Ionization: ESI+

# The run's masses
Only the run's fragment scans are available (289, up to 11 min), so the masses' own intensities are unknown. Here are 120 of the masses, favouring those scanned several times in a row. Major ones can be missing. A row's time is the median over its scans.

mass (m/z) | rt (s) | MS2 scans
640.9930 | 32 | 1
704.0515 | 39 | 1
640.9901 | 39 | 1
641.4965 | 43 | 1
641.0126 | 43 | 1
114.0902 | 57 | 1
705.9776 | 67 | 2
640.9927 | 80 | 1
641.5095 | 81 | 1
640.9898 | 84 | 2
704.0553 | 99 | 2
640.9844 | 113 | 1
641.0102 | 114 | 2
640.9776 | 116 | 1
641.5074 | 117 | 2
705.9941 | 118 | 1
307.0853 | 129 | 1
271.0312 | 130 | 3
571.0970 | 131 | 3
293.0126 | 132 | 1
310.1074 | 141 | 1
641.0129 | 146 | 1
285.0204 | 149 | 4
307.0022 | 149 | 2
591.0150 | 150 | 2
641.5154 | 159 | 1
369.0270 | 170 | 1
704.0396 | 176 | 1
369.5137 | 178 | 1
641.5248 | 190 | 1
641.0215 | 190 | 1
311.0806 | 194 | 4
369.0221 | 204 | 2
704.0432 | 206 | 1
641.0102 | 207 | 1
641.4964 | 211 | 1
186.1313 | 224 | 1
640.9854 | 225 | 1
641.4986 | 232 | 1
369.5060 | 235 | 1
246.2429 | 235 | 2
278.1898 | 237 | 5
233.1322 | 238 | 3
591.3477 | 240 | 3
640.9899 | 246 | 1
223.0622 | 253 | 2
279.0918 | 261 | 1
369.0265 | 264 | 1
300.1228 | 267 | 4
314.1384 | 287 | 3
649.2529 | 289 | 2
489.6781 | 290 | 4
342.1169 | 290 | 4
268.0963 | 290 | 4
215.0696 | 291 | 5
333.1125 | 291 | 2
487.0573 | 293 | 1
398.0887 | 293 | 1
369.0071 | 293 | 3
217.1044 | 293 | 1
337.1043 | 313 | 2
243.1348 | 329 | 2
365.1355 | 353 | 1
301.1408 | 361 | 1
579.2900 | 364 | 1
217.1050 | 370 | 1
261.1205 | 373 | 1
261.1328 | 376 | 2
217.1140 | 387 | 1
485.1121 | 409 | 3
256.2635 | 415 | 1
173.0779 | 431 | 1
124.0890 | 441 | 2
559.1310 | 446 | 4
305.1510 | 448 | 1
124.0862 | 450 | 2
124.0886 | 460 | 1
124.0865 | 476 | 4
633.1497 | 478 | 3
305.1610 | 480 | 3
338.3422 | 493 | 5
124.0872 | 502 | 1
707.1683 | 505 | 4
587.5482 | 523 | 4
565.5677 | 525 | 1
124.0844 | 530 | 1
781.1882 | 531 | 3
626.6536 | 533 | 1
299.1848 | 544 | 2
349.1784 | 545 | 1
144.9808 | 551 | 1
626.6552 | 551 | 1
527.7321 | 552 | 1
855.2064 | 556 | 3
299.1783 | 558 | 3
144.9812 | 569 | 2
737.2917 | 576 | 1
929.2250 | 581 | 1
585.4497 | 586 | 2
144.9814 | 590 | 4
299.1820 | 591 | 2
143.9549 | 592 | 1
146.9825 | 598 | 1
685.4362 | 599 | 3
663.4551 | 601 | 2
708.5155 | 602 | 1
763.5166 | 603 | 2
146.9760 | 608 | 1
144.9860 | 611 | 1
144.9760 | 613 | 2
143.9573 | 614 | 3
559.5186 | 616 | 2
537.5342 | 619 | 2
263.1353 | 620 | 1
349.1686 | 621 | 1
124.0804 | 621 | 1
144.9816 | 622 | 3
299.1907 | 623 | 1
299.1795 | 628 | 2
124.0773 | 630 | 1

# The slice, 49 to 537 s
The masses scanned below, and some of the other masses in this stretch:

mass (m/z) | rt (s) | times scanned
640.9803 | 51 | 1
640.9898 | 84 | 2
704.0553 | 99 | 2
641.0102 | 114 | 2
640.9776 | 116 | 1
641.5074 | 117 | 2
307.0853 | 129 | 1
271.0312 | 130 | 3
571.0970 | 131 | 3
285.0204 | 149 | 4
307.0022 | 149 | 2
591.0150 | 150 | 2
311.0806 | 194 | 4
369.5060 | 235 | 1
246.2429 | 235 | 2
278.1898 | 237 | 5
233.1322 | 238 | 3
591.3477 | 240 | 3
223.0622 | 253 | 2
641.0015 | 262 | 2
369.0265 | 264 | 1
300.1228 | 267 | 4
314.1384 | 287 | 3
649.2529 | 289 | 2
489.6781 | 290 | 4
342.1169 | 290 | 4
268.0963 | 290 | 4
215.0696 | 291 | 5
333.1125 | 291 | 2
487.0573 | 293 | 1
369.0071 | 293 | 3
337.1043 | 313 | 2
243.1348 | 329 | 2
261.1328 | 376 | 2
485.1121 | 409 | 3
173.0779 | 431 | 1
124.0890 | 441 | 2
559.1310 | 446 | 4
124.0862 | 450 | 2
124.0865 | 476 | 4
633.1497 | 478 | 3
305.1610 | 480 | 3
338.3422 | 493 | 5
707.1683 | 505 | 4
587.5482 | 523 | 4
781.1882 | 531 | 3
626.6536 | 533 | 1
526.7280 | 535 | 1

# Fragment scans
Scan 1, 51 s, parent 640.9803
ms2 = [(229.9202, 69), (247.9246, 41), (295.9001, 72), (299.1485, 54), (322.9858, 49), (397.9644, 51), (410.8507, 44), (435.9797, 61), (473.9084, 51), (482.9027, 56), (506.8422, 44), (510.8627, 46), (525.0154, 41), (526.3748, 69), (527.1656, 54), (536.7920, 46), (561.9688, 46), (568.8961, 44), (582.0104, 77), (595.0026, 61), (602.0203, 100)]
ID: Reads as inorganic or metal-containing ion.

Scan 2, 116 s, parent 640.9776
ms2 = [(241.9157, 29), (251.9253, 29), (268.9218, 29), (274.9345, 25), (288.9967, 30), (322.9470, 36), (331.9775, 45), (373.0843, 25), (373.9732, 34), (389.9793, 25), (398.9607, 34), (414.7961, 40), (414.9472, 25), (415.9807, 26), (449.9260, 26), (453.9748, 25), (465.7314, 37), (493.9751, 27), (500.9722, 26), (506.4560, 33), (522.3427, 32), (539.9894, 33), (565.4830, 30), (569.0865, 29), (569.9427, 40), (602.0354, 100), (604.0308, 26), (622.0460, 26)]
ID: Reads as inorganic or metal-containing ion.

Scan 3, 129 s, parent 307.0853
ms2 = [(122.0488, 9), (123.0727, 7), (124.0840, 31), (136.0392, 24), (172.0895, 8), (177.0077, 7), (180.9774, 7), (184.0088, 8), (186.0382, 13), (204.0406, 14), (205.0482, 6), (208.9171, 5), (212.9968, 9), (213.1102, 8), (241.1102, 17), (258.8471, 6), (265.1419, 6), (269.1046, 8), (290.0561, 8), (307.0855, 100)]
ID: Ion C13H15N4O3S+, likely [M+H]+ of C13H14N4O3S; structure open.

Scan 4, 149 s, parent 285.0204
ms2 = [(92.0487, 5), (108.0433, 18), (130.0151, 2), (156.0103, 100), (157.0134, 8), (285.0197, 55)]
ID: [M+H]+ of Sulfachloropyridazine (C10H9ClN4O2S); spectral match. Nc1ccc(S(=O)(=O)Nc2ccc(Cl)nn2)cc1 Ambiguous: Sulfaclozine (Nc1ccc(S(=O)(=O)Nc2cncc(Cl)n2)cc1) fits too. (Benzene and substituted derivatives).
Peak assignments: 92.0487 C6H6N+ | 156.0103 C6H6NO2S+ | 285.0197 C10H10ClN4O2S+ precursor

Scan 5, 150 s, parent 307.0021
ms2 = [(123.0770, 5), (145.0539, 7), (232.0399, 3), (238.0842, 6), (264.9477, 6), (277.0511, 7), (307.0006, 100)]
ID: Appears at about the same time as scan 4, and the two masses fit one molecule, C10H9ClN4O2S, as [M+H]+ there and [M+Na]+ here. That would make the ion C10H9ClN4NaO2S+.

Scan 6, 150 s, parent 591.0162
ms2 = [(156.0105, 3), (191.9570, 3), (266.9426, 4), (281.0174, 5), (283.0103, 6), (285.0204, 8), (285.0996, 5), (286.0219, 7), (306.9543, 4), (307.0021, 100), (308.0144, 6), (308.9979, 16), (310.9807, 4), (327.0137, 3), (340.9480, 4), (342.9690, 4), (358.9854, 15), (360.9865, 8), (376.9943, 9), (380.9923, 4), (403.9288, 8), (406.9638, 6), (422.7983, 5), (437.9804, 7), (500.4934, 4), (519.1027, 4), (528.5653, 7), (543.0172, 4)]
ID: Appears at about the same time as scan 4, and the two masses fit one molecule, C10H9ClN4O2S, as [M+H]+ there and [2M+Na]+ here. So this ion is probably C20H18Cl2N8NaO4S2+.

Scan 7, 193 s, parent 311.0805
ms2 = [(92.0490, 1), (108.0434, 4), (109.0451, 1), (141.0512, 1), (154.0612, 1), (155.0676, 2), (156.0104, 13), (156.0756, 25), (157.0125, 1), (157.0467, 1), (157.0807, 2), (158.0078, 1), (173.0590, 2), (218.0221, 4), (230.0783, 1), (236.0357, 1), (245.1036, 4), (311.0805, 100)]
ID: [M+H]+ of C12H14N4O4S, probably Sulfadimethoxine, COc1cc(NS(=O)(=O)c2ccc(N)cc2)nc(OC)n1. Likely class: Benzene and substituted derivatives.
Structure candidates for C12H14N4O4S [M+H]+, most likely first: Sulfadimethoxine, COc1cc(NS(=O)(=O)c2ccc(N)cc2)nc(OC)n1 0.79 | sulphamoprine, COc1cc(OC)nc(NS(=O)(=O)c2ccc(N)cc2)n1 0.09 | Sulfadoxine, COc1ncnc(NS(=O)(=O)c2ccc(N)cc2)c1OC 0.05 | something else 0.07
Peak assignments: 108.0434 C6H6NO+ | 156.0104 C6H6NO2S+ (piece *S(=O)(=O)c1ccc(N)cc1) | 156.0756 C6H10N3O2+ (piece *Nc1cc(OC)nc(OC)n1) | 218.0221 C6H8N3O4S+ (piece *S(=O)(=O)Nc1cc(OC)nc(OC)n1) | 245.1036 C12H13N4O2+ (loss of H2O2S) | 311.0805 C12H15N4O4S+ precursor

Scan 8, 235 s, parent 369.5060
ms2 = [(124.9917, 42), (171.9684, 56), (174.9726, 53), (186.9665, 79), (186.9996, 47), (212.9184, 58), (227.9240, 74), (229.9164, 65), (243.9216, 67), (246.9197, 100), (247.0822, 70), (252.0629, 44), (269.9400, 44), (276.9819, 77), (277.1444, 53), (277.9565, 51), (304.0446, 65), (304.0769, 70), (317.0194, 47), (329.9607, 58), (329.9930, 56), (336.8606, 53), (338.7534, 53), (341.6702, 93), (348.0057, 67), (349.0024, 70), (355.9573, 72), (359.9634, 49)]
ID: Reads as inorganic or metal-containing ion.

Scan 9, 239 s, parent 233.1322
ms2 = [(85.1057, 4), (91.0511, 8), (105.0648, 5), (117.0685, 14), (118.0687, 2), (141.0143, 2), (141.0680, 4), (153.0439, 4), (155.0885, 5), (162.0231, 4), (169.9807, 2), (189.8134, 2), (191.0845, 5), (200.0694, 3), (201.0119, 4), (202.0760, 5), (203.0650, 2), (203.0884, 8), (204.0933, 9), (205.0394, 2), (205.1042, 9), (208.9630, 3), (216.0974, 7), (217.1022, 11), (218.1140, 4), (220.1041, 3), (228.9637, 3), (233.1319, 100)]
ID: Ion formula C18H17+; adduct and structure open. A better scan would help confirm this.

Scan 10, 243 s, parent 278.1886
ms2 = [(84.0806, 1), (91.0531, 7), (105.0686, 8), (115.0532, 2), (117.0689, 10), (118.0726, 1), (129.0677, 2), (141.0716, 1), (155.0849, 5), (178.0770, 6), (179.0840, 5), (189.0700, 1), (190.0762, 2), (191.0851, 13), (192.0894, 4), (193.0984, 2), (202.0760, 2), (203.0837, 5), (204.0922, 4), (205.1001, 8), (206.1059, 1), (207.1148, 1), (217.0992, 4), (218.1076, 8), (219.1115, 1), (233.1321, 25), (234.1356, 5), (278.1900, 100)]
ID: Small ions: 155.0849 C12H11+, 84.0806 C5H10N+.

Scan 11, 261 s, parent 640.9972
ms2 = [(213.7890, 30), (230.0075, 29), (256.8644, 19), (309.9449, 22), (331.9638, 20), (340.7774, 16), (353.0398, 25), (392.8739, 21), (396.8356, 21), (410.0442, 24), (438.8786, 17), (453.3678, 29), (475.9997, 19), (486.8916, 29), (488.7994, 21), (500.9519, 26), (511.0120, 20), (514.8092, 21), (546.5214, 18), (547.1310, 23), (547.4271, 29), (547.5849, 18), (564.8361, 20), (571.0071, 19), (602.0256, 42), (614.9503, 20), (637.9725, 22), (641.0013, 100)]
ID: Reads as inorganic or metal-containing ion.

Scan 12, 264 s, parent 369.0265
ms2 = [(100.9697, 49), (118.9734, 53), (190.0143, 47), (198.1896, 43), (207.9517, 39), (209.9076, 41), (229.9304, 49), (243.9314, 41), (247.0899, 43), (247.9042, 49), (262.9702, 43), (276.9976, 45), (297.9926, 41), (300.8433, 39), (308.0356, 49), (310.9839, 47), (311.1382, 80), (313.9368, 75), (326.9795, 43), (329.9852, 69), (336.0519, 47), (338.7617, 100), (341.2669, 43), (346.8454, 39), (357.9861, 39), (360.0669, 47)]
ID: Reads as inorganic or metal-containing ion.

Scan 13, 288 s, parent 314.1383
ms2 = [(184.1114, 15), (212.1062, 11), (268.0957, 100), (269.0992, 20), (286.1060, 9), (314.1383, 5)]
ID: [M+H]+ of C18H19NO4, probably Coumarin 314, CCOC(=O)c1cc2cc3c4c(c2oc1=O)CCCN4CCC3. Likely class: Coumarins and derivatives.
Structure candidates for C18H19NO4 [M+H]+, most likely first: Coumarin 314, CCOC(=O)c1cc2cc3c4c(c2oc1=O)CCCN4CCC3 0.89 | something else 0.11
Peak assignments: 184.1114 C13H14N+ | 212.1062 C14H14NO+ | 268.0957 C16H14NO3+ (loss of C2H6O) | 286.1060 C16H16NO4+ (loss of C2H4) | 314.1383 C18H20NO4+ precursor

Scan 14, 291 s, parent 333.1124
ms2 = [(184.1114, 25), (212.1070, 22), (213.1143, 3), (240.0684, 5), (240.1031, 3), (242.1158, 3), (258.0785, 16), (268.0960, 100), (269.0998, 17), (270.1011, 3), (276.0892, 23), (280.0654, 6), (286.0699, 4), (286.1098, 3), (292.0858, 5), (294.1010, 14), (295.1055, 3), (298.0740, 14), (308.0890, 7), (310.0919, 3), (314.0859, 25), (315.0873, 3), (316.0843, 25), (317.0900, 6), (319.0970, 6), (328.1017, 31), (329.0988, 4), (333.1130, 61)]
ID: Reads as metal adduct ion.

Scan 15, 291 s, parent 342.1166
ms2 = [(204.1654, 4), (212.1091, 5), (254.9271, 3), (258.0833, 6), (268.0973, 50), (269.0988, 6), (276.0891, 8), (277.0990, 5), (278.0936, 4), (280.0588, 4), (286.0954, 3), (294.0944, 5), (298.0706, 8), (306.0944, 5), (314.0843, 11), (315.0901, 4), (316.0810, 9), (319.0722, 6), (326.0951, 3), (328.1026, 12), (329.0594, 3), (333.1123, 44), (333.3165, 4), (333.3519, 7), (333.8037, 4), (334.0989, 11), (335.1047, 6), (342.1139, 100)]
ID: Mass differences fit C2H4 to 314.0843, 2 H2O to 306.0944.

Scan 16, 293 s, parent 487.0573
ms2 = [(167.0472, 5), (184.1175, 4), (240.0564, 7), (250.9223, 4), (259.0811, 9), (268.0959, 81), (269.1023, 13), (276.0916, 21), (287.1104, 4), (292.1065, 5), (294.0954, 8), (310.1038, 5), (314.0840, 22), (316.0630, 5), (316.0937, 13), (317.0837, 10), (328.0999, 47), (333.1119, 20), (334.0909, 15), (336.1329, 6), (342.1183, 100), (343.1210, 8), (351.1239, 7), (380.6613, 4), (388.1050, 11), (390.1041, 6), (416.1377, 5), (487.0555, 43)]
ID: Formula candidates: C20H20KN2O8S+, score 0.13.

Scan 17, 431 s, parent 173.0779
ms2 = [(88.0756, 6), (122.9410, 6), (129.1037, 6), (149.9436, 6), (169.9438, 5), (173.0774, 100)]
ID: Reads as inorganic or metal-containing ion. A better scan would help confirm this.

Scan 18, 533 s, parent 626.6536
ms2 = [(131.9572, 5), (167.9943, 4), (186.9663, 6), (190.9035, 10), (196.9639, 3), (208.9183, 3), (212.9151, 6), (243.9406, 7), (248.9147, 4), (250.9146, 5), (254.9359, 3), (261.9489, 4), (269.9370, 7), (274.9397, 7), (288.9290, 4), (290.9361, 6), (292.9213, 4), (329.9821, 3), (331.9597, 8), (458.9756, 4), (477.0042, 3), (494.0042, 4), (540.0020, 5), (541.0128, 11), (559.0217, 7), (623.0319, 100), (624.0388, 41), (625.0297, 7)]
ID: Reads as inorganic or metal-containing ion.

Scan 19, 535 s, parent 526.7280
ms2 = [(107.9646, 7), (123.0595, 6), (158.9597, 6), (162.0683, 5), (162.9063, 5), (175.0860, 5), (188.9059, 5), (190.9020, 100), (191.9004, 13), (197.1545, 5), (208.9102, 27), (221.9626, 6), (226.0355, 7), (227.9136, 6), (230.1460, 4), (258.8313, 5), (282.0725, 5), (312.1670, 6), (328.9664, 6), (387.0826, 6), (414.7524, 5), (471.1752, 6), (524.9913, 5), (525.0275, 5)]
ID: Reads as inorganic or metal-containing ion. A better scan would help confirm this.

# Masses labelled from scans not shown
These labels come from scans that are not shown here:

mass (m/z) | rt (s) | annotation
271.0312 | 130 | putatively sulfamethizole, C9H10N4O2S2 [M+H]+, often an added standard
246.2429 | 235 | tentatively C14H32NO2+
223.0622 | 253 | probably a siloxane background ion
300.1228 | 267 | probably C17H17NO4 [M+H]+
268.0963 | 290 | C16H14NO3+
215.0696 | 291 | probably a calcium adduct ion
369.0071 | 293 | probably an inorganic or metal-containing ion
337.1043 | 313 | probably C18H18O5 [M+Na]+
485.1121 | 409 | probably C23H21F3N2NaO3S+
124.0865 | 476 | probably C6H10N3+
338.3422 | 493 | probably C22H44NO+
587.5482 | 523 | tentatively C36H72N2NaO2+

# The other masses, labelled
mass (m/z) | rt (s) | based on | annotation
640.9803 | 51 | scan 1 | probably an inorganic or metal-containing ion
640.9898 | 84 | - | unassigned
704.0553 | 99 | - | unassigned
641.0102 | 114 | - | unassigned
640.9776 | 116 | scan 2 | probably an inorganic or metal-containing ion
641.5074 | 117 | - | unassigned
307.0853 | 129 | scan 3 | probably C13H14N4O3S [M+H]+
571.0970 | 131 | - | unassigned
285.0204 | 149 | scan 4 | putatively Sulfachloropyridazine or an isomer, C10H9ClN4O2S [M+H]+, often an added standard
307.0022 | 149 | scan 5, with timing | probably [M+Na]+ of the molecule that gives 285.0204 (putatively Sulfachloropyridazine or an isomer), often an added standard
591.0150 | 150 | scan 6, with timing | probably [2M+Na]+ of the molecule that gives 285.0204 (putatively Sulfachloropyridazine or an isomer), often an added standard
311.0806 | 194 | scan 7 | likely Sulfadimethoxine, C12H14N4O4S [M+H]+, often an added standard
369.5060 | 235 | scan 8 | probably an inorganic or metal-containing ion
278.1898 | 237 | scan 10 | unassigned
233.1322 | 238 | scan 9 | probably C18H17+
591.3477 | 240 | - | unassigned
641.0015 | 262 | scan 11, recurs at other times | probably an inorganic or metal-containing ion (perhaps background, or a peak's tail)
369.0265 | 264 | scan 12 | probably an inorganic or metal-containing ion
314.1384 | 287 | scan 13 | likely Coumarin 314, C18H19NO4 [M+H]+, usually a lab contaminant
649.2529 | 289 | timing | probably [2M+Na]+ of the molecule that gives 314.1384 (likely Coumarin 314), usually a lab contaminant
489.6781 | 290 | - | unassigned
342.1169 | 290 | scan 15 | unassigned
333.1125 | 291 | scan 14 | probably a metal adduct ion
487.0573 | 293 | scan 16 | unassigned
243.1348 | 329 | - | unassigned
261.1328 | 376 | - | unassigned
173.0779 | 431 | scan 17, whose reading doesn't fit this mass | unassigned
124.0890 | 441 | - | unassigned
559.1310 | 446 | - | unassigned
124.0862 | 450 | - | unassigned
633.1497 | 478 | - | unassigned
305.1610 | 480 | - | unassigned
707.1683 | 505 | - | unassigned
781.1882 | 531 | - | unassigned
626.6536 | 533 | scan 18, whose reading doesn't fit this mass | unassigned
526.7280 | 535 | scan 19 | probably an inorganic or metal-containing ion

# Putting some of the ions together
- At 149 s, 3 masses probably come from one molecule, putatively Sulfachloropyridazine or an isomer (C10H9ClN4O2S), often an added standard: 285.0204 [M+H]+, 307.0022 [M+Na]+ and 591.0150 [2M+Na]+.
- At 287 s, 2 masses probably come from one molecule, likely Coumarin 314 (C18H19NO4), usually a lab contaminant: 314.1384 [M+H]+ and 649.2529 [2M+Na]+.